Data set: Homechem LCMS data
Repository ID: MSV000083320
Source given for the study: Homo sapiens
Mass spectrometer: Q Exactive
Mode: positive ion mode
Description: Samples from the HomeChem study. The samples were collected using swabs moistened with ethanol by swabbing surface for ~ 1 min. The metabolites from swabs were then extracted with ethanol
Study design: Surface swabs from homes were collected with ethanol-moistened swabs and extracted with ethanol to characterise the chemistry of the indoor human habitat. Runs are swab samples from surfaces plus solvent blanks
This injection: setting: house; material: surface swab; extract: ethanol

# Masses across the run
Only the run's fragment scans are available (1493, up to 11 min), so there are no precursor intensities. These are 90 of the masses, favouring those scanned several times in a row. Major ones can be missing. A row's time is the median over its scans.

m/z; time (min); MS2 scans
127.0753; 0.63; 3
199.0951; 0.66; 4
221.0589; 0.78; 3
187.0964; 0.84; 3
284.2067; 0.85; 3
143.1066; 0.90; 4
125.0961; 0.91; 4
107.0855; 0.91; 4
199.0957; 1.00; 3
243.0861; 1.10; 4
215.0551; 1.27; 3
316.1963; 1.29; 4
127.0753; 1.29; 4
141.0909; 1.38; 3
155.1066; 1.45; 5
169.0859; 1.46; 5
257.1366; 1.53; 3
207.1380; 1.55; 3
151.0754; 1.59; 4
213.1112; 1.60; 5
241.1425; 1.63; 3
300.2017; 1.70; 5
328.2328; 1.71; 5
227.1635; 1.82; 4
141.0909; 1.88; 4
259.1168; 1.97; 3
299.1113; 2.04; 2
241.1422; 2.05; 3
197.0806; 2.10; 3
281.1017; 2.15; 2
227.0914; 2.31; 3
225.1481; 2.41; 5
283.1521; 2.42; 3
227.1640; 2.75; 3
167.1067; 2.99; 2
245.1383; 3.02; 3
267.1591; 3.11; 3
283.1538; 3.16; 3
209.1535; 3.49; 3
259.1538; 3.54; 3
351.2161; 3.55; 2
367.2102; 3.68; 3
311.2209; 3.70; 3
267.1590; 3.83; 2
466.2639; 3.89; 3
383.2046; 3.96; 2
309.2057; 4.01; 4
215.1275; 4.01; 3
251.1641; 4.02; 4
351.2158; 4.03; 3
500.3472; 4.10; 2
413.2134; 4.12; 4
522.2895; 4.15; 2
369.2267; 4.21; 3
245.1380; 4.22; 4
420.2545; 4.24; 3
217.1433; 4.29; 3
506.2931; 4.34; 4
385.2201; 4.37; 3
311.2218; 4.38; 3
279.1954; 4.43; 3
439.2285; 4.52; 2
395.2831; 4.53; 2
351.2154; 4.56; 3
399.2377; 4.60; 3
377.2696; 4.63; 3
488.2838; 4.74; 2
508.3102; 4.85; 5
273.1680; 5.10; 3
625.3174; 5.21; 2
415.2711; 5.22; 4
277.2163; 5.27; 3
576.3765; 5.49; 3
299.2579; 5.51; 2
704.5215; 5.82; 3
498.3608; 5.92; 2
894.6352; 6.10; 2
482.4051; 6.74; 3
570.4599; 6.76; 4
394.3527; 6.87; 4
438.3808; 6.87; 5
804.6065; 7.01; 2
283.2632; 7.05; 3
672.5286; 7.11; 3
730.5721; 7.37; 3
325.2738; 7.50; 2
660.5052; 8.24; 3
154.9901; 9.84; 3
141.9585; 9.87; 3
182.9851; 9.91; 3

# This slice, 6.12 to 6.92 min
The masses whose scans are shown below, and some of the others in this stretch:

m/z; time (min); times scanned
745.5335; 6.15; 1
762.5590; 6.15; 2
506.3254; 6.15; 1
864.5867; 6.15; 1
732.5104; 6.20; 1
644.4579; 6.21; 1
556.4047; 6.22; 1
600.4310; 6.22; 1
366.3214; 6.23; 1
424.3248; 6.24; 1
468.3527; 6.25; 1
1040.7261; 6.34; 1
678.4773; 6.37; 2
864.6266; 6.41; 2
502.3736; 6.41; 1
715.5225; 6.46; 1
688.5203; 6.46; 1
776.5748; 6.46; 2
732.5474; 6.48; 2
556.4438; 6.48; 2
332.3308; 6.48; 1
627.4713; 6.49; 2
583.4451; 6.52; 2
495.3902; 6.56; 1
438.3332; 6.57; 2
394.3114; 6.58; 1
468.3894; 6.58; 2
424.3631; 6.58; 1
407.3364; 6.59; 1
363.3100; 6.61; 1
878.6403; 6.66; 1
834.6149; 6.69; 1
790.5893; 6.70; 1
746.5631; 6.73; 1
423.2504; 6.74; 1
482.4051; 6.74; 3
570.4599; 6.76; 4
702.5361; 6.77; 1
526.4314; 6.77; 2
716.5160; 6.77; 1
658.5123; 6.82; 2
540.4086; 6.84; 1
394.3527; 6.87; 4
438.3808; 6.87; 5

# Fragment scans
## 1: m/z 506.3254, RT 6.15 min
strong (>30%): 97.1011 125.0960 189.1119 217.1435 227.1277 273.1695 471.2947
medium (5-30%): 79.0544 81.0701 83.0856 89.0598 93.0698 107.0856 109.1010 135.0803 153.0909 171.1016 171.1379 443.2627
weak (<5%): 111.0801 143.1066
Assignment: By mass alone: 171.1379 C10H19O2+, 171.1016 C9H15O3+, 135.0803 C9H11O+, 125.0960 C8H13O+, 109.1010 C8H13+, 107.0856 C8H11+, 97.1011 C7H13+, 93.0698 C7H9+, 89.0598 C4H9O2+, 83.0856 C6H11+, 81.0701 C6H9+, 79.0544 C6H7+.

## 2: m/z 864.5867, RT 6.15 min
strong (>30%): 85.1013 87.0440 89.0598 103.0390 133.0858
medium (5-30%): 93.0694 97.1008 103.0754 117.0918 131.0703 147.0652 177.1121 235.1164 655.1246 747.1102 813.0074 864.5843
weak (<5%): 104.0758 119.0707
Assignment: By mass alone: 147.0652 C6H11O4+, 133.0858 C6H13O3+, 131.0703 C6H11O3+, 103.0754 C5H11O2+, 103.0390 C4H7O3+, 97.1008 C7H13+, 93.0694 C7H9+, 89.0598 C4H9O2+, 87.0440 C4H7O2+, 85.1013 C6H13+. Often a marker: 133.0858 (polyethylene glycol unit), 89.0598 (polyethylene glycol unit); isomers are possible.

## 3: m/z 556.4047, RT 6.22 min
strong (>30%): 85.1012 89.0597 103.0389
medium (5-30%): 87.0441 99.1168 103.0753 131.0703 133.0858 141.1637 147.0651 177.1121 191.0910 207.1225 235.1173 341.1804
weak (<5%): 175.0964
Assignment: Ranked ion formulas (unconfirmed): C27H58NO10+ 0.46. By mass alone: 147.0651 C6H11O4+, 141.1637 C10H21+, 133.0858 C6H13O3+, 131.0703 C6H11O3+, 103.0753 C5H11O2+, 103.0389 C4H7O3+, 99.1168 C7H15+, 89.0597 C4H9O2+, 87.0441 C4H7O2+, 85.1012 C6H13+. Often a marker: 133.0858 (polyethylene glycol unit), 89.0597 (polyethylene glycol unit); isomers are possible.

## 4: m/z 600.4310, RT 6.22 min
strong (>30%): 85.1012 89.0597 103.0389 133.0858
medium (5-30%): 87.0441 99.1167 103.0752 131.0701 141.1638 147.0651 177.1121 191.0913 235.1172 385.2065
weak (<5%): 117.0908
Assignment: Ion C29H62NO11+, likely [M+NH4]+ of C29H58O11; structure open. Confidence 0.79.
Peak assignments: 85.1012: C6H13+; 87.0441: C4H7O2+; 89.0597: C4H9O2+; 99.1167: C7H15+; 103.0389: C4H7O3+; 103.0752: C5H11O2+; 117.0908: C6H13O2+; 131.0701: C6H11O3+; 133.0858: C6H13O3+; 141.1638: C10H21+; 147.0651: C6H11O4+; 177.1121: C8H17O4+; 191.0913: C8H15O5+; 235.1172: C10H19O6+; 385.2065: C16H33O10+

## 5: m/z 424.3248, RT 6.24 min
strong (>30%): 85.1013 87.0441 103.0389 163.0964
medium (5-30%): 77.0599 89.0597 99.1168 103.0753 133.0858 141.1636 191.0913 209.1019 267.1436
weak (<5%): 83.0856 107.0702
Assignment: By mass alone: 163.0964 C7H15O4+, 141.1636 C10H21+, 133.0858 C6H13O3+, 103.0753 C5H11O2+, 103.0389 C4H7O3+, 99.1168 C7H15+, 89.0597 C4H9O2+, 87.0441 C4H7O2+, 85.1013 C6H13+, 77.0599 C3H9O2+. Often a marker: 89.0597 (polyethylene glycol unit); isomers are possible.

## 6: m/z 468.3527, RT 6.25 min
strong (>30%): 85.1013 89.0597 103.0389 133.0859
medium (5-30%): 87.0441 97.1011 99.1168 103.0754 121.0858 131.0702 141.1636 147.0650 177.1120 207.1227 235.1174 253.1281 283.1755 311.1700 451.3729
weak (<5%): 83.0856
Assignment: Tentatively CCCCCCCCCCCOCCOCCOCCOCCOCCOCC(=O)O or a related isomer (C23H46O8, [M+NH4]+). This scan alone may not settle the call. Confidence 0.50.
Peak assignments: 83.0856: C6H11+; 85.1013: C6H13+; 87.0441: C4H7O2+; 89.0597: C4H9O2+; 97.1011: C7H13+; 99.1168: C7H15+; 103.0389: C4H7O3+; 103.0754: C5H11O2+; 121.0858: C5H13O3+; 131.0702: C6H11O3+; 133.0859: C6H13O3+; 141.1636: C10H21+; 147.0650: C6H11O4+; 177.1120: C8H17O4+; 207.1227: C9H19O5+; 235.1174: C10H19O6+; 253.1281: C10H21O7+; 283.1755: C12H27O7+; 311.1700: C13H27O8+

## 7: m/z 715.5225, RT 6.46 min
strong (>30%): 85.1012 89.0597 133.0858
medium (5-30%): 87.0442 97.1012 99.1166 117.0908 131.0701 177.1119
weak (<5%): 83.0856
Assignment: Ion C36H75O13+, likely [M+H]+ of C36H74O13; structure open. Confidence 0.86. Likely class: Organooxygen compounds.
Peak assignments: 83.0856: C6H11+; 85.1012: C6H13+; 87.0442: C4H7O2+; 89.0597: C4H9O2+; 97.1012: C7H13+; 99.1166: C7H15+; 117.0908: C6H13O2+; 131.0701: C6H11O3+; 133.0858: C6H13O3+; 177.1119: C8H17O4+

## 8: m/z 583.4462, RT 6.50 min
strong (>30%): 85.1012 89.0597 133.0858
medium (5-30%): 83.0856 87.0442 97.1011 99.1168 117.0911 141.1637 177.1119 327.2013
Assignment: By mass alone: 141.1637 C10H21+, 133.0858 C6H13O3+, 117.0911 C6H13O2+, 99.1168 C7H15+, 97.1011 C7H13+, 89.0597 C4H9O2+, 87.0442 C4H7O2+, 85.1012 C6H13+, 83.0856 C6H11+. Often a marker: 133.0858 (polyethylene glycol unit), 89.0597 (polyethylene glycol unit); isomers are possible.

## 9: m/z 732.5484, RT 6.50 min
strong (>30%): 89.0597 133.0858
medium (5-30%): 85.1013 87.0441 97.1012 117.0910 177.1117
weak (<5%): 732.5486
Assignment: Comes out with scan 7, and together they fit one molecule, C36H74O13, as [M+H]+ there and [M+NH4]+ here. Tentatively CCCCCCCCCCCCOCCOCCOCCOCCOCCOCCOCCOCCOCCOCCOCCOCCO or a related isomer (C36H74O13, [M+NH4]+). Confidence 0.55. Likely class: Organooxygen compounds.
Peak assignments: 85.1013: C6H13+; 87.0441: C4H7O2+; 89.0597: C4H9O2+; 97.1012: C7H13+; 117.0910: C6H13O2+; 133.0858: C6H13O3+; 177.1117: C8H17O4+; 732.5486: C36H78NO13+ precursor

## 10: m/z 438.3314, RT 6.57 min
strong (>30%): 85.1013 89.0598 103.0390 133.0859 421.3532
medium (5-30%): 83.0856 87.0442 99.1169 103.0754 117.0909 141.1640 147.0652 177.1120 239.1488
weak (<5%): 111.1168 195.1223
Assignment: By mass alone: 147.0652 C6H11O4+, 141.1640 C10H21+, 133.0859 C6H13O3+, 117.0909 C6H13O2+, 103.0754 C5H11O2+, 103.0390 C4H7O3+, 99.1169 C7H15+, 89.0598 C4H9O2+, 87.0442 C4H7O2+, 85.1013 C6H13+, 83.0856 C6H11+. Often a marker: 133.0859 (polyethylene glycol unit), 89.0598 (polyethylene glycol unit); isomers are possible.

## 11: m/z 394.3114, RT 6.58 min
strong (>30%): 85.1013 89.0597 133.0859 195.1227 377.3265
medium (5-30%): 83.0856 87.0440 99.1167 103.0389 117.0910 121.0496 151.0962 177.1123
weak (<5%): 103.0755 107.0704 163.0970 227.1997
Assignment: By mass alone: 133.0859 C6H13O3+, 121.0496 C4H9O4+, 117.0910 C6H13O2+, 103.0389 C4H7O3+, 99.1167 C7H15+, 89.0597 C4H9O2+, 87.0440 C4H7O2+, 85.1013 C6H13+, 83.0856 C6H11+. Often a marker: 133.0859 (polyethylene glycol unit), 89.0597 (polyethylene glycol unit); isomers are possible.

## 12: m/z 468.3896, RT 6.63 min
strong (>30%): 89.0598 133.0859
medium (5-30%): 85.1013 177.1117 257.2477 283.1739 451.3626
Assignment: Ion C24H54NO7+, likely [M+NH4]+ of C24H50O7; structure open. Confidence 0.81. Likely class: Organooxygen compounds.
Ranked candidates for C24H50O7 [M+NH4]+: Hexaethylene glycol monododecyl ether, CCCCCCCCCCCCOCCOCCOCCOCCOCCOCCO (38%); CCCCCCCCCCC(C)OCCOCCOCCOCCOCCOCCO (in silico) (5%); something else (57%)
Peak assignments: 85.1013: C6H13+; 257.2477: C16H33O2+; 451.3626: C24H51O7+ (NH3 lost)

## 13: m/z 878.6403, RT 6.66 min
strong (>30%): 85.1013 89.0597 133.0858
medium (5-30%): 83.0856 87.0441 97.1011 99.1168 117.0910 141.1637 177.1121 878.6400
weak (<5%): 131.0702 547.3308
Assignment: Tentatively CCCCCCCCCCCCCOCCOCCOCCOCCOCCOCCOCCOCCOCCOCCOCCOCCOCCOCCOCCO or a related isomer (C43H88O16, [M+NH4]+). Confidence 0.52. Likely class: Organooxygen compounds.
Ranked candidates for C43H88O16 [M+NH4]+: CCCCCCCCCCCCCOCCOCCOCCOCCOCCOCCOCCOCCOCCOCCOCCOCCOCCOCCOCCO (15%); something else (85%)
Peak assignments: 83.0856: C6H11+; 85.1013: C6H13+; 87.0441: C4H7O2+; 89.0597: C4H9O2+; 97.1011: C7H13+; 99.1168: C7H15+; 117.0910: C6H13O2+; 131.0702: C6H11O3+; 133.0858: C6H13O3+; 141.1637: C10H21+; 177.1121: C8H17O4+; 547.3308: C24H51O13+; 878.6400: C43H92NO16+ precursor

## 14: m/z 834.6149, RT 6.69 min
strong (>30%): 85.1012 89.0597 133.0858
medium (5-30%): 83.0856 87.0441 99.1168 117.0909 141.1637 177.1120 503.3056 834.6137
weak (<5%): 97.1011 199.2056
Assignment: Tentatively CCCCCCCCCCCCCOCCOCCOCCOCCOCCOCCOCCOCCOCCOCCOCCOCCOCCOCCO or a related isomer (C41H84O15, [M+NH4]+). Confidence 0.51. Likely class: Organooxygen compounds.
Ranked candidates for C41H84O15 [M+NH4]+: CCCCCCCCCCCCCOCCOCCOCCOCCOCCOCCOCCOCCOCCOCCOCCOCCOCCOCCO (37%); CC(C)CCCCCCCCCCOCCOCCOCCOCCOCCOCCOCCOCCOCCOCCOCCOCCOCCOCCO (5%); something else (58%)
Peak assignments: 83.0856: C6H11+; 85.1012: C6H13+; 87.0441: C4H7O2+; 89.0597: C4H9O2+; 97.1011: C7H13+; 99.1168: C7H15+; 117.0909: C6H13O2+; 133.0858: C6H13O3+; 141.1637: C10H21+; 177.1120: C8H17O4+; 199.2056: C13H27O+; 503.3056: C22H47O12+; 834.6137: C41H88NO15+ precursor

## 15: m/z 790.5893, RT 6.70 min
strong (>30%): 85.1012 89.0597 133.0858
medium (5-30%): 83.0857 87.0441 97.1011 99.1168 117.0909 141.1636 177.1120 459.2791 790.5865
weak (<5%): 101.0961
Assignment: Ion C39H84NO14+, likely [M+NH4]+ of C39H80O14; structure open. Confidence 0.81.
Ranked candidates for C39H80O14 [M+NH4]+: CCCCCCCCCCCCCOCCOCCOCCOCCOCCOCCOCCOCCOCCOCCOCCOCCOCCO (45%); CC(C)CCCCCCCCCCOCCOCCOCCOCCOCCOCCOCCOCCOCCOCCOCCOCCOCCO (5%); something else (50%)
Peak assignments: 83.0857: C6H11+; 85.1012: C6H13+; 87.0441: C4H7O2+; 89.0597: C4H9O2+; 97.1011: C7H13+; 99.1168: C7H15+; 101.0961: C6H13O+; 117.0909: C6H13O2+; 133.0858: C6H13O3+; 141.1636: C10H21+; 177.1120: C8H17O4+; 459.2791: C20H43O11+; 790.5865: C39H84NO14+ precursor

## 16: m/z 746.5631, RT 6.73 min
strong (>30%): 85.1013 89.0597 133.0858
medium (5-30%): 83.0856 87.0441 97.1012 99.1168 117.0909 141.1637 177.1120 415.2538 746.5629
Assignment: Ion C37H80NO13+, likely [M+NH4]+ of C37H76O13; structure open. Confidence 0.74.
Ranked candidates for C37H76O13 [M+NH4]+: CCCCCCCCCCCCCOCCOCCOCCOCCOCCOCCOCCOCCOCCOCCOCCOCCO (37%); CC(C)CCCCCCCCCCOCCOCCOCCOCCOCCOCCOCCOCCOCCOCCOCCOCCO (4%); something else (59%)
Peak assignments: 83.0856: C6H11+; 85.1013: C6H13+; 87.0441: C4H7O2+; 89.0597: C4H9O2+; 97.1012: C7H13+; 99.1168: C7H15+; 117.0909: C6H13O2+; 133.0858: C6H13O3+; 141.1637: C10H21+; 177.1120: C8H17O4+; 415.2538: C18H39O10+; 746.5629: C37H80NO13+ precursor

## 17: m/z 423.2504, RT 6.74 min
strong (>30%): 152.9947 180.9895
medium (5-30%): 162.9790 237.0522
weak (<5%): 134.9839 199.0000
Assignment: [M+H]+ of C20H39O7P; best candidate, uncertain: dibutyl 2-dibutoxyphosphorylbutanedioate, CCCCOC(=O)CC(C(=O)OCCCC)P(=O)(OCCCC)OCCCC. Confidence 0.64.
Ranked candidates for C20H39O7P [M+H]+: dibutyl 2-dibutoxyphosphorylbutanedioate, CCCCOC(=O)CC(C(=O)OCCCC)P(=O)(OCCCC)OCCCC (64%); something else (36%)
Peak assignments: 134.9839: C3H4O4P+; 152.9947: C3H6O5P+; 162.9790: C4H4O5P+; 180.9895: C4H6O6P+; 199.0000: C4H8O7P+; 237.0522: C8H14O6P+

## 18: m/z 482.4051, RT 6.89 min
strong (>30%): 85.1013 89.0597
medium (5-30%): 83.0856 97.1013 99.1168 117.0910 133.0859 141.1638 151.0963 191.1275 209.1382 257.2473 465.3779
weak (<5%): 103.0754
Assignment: Tentatively CCCCCCCCCCCCCOCCOCCOCCOCCOCCOCCO or a related isomer (C25H52O7, [M+NH4]+). Confidence 0.51. Likely class: Organooxygen compounds.
Peak assignments: 83.0856: C6H11+; 85.1013: C6H13+; 97.1013: C7H13+; 99.1168: C7H15+; 103.0754: C5H11O2+; 117.0910: C6H13O2+; 141.1638: C10H21+; 151.0963: C6H15O4+; 191.1275: C9H19O4+; 209.1382: C9H21O5+; 257.2473: C16H33O2+; 465.3779: C25H53O7+ (NH3 lost)

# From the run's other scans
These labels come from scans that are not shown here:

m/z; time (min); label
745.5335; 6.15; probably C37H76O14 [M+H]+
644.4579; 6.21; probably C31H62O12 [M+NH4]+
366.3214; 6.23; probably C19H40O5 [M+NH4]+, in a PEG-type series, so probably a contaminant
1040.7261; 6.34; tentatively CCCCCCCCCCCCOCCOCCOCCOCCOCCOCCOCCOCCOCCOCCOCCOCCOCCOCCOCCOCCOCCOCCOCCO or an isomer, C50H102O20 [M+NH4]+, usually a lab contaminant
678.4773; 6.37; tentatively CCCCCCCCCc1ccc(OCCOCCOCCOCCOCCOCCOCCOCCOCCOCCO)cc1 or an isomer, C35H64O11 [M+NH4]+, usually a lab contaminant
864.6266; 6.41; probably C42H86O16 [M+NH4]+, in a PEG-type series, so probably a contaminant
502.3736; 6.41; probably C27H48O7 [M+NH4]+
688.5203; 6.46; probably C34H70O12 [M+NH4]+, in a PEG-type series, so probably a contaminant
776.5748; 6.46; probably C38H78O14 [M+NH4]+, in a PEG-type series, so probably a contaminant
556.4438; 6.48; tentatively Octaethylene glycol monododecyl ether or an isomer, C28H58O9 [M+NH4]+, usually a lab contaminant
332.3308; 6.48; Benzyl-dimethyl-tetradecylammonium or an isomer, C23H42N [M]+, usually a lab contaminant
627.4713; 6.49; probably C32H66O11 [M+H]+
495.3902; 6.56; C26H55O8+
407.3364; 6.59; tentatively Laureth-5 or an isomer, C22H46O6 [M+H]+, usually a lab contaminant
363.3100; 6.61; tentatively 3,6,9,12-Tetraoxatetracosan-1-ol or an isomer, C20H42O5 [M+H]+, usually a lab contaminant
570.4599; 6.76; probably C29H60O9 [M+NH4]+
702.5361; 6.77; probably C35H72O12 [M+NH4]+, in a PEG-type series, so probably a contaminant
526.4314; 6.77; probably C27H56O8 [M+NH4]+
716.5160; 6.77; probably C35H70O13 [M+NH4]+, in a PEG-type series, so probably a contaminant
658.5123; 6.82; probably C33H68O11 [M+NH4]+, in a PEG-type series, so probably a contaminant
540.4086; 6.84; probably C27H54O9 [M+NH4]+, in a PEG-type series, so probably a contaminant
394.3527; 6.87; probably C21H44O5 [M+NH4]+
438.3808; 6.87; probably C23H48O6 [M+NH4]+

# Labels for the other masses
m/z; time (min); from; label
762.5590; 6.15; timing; probably [M+NH4]+ of the molecule that gives 745.5335 (C37H76O14)
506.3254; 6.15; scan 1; unlabelled
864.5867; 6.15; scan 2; unlabelled
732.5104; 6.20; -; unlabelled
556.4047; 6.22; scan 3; unlabelled
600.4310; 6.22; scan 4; probably C29H58O11 [M+NH4]+
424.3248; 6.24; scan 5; unlabelled
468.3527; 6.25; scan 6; tentatively CCCCCCCCCCCOCCOCCOCCOCCOCCOCC(=O)O or an isomer, C23H46O8 [M+NH4]+, usually a lab contaminant
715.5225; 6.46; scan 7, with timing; probably [M+H]+ of the molecule that gives 732.5474 (C36H74O13), usually a lab contaminant
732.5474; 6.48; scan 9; tentatively CCCCCCCCCCCCOCCOCCOCCOCCOCCOCCOCCOCCOCCOCCOCCOCCO or an isomer, C36H74O13 [M+NH4]+, usually a lab contaminant
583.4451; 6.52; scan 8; unlabelled
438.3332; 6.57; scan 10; unlabelled
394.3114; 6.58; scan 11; unlabelled
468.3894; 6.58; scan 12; probably C24H50O7 [M+NH4]+
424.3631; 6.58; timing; probably [M+NH4]+ of the molecule that gives 407.3364 (tentatively Laureth-5 or an isomer), usually a lab contaminant
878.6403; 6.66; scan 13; tentatively CCCCCCCCCCCCCOCCOCCOCCOCCOCCOCCOCCOCCOCCOCCOCCOCCOCCOCCOCCO or an isomer, C43H88O16 [M+NH4]+, usually a lab contaminant
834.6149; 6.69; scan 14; tentatively CCCCCCCCCCCCCOCCOCCOCCOCCOCCOCCOCCOCCOCCOCCOCCOCCOCCOCCO or an isomer, C41H84O15 [M+NH4]+, usually a lab contaminant
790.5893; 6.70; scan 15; probably C39H80O14 [M+NH4]+, in a PEG-type series, so probably a contaminant
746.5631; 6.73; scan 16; probably C37H76O13 [M+NH4]+, in a PEG-type series, so probably a contaminant
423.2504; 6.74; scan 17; tentatively dibutyl 2-dibutoxyphosphorylbutanedioate, C20H39O7P [M+H]+, usually a lab contaminant
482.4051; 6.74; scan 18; tentatively CCCCCCCCCCCCCOCCOCCOCCOCCOCCOCCO or an isomer, C25H52O7 [M+NH4]+, usually a lab contaminant

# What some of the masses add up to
- At 6.15 min, 2 masses probably come from one molecule, C37H76O14: 745.5335 [M+H]+ and 762.5590 [M+NH4]+.
- At 6.48 min, 2 masses probably come from one molecule, tentatively CCCCCCCCCCCCOCCOCCOCCOCCOCCOCCOCCOCCOCCOCCOCCOCCO or an isomer (C36H74O13), usually a lab contaminant: 732.5474 [M+NH4]+ and 715.5225 [M+H]+.
- At 6.59 min, 2 masses probably come from one molecule, tentatively Laureth-5 or an isomer (C22H46O6), usually a lab contaminant: 407.3364 [M+H]+ and 424.3631 [M+NH4]+.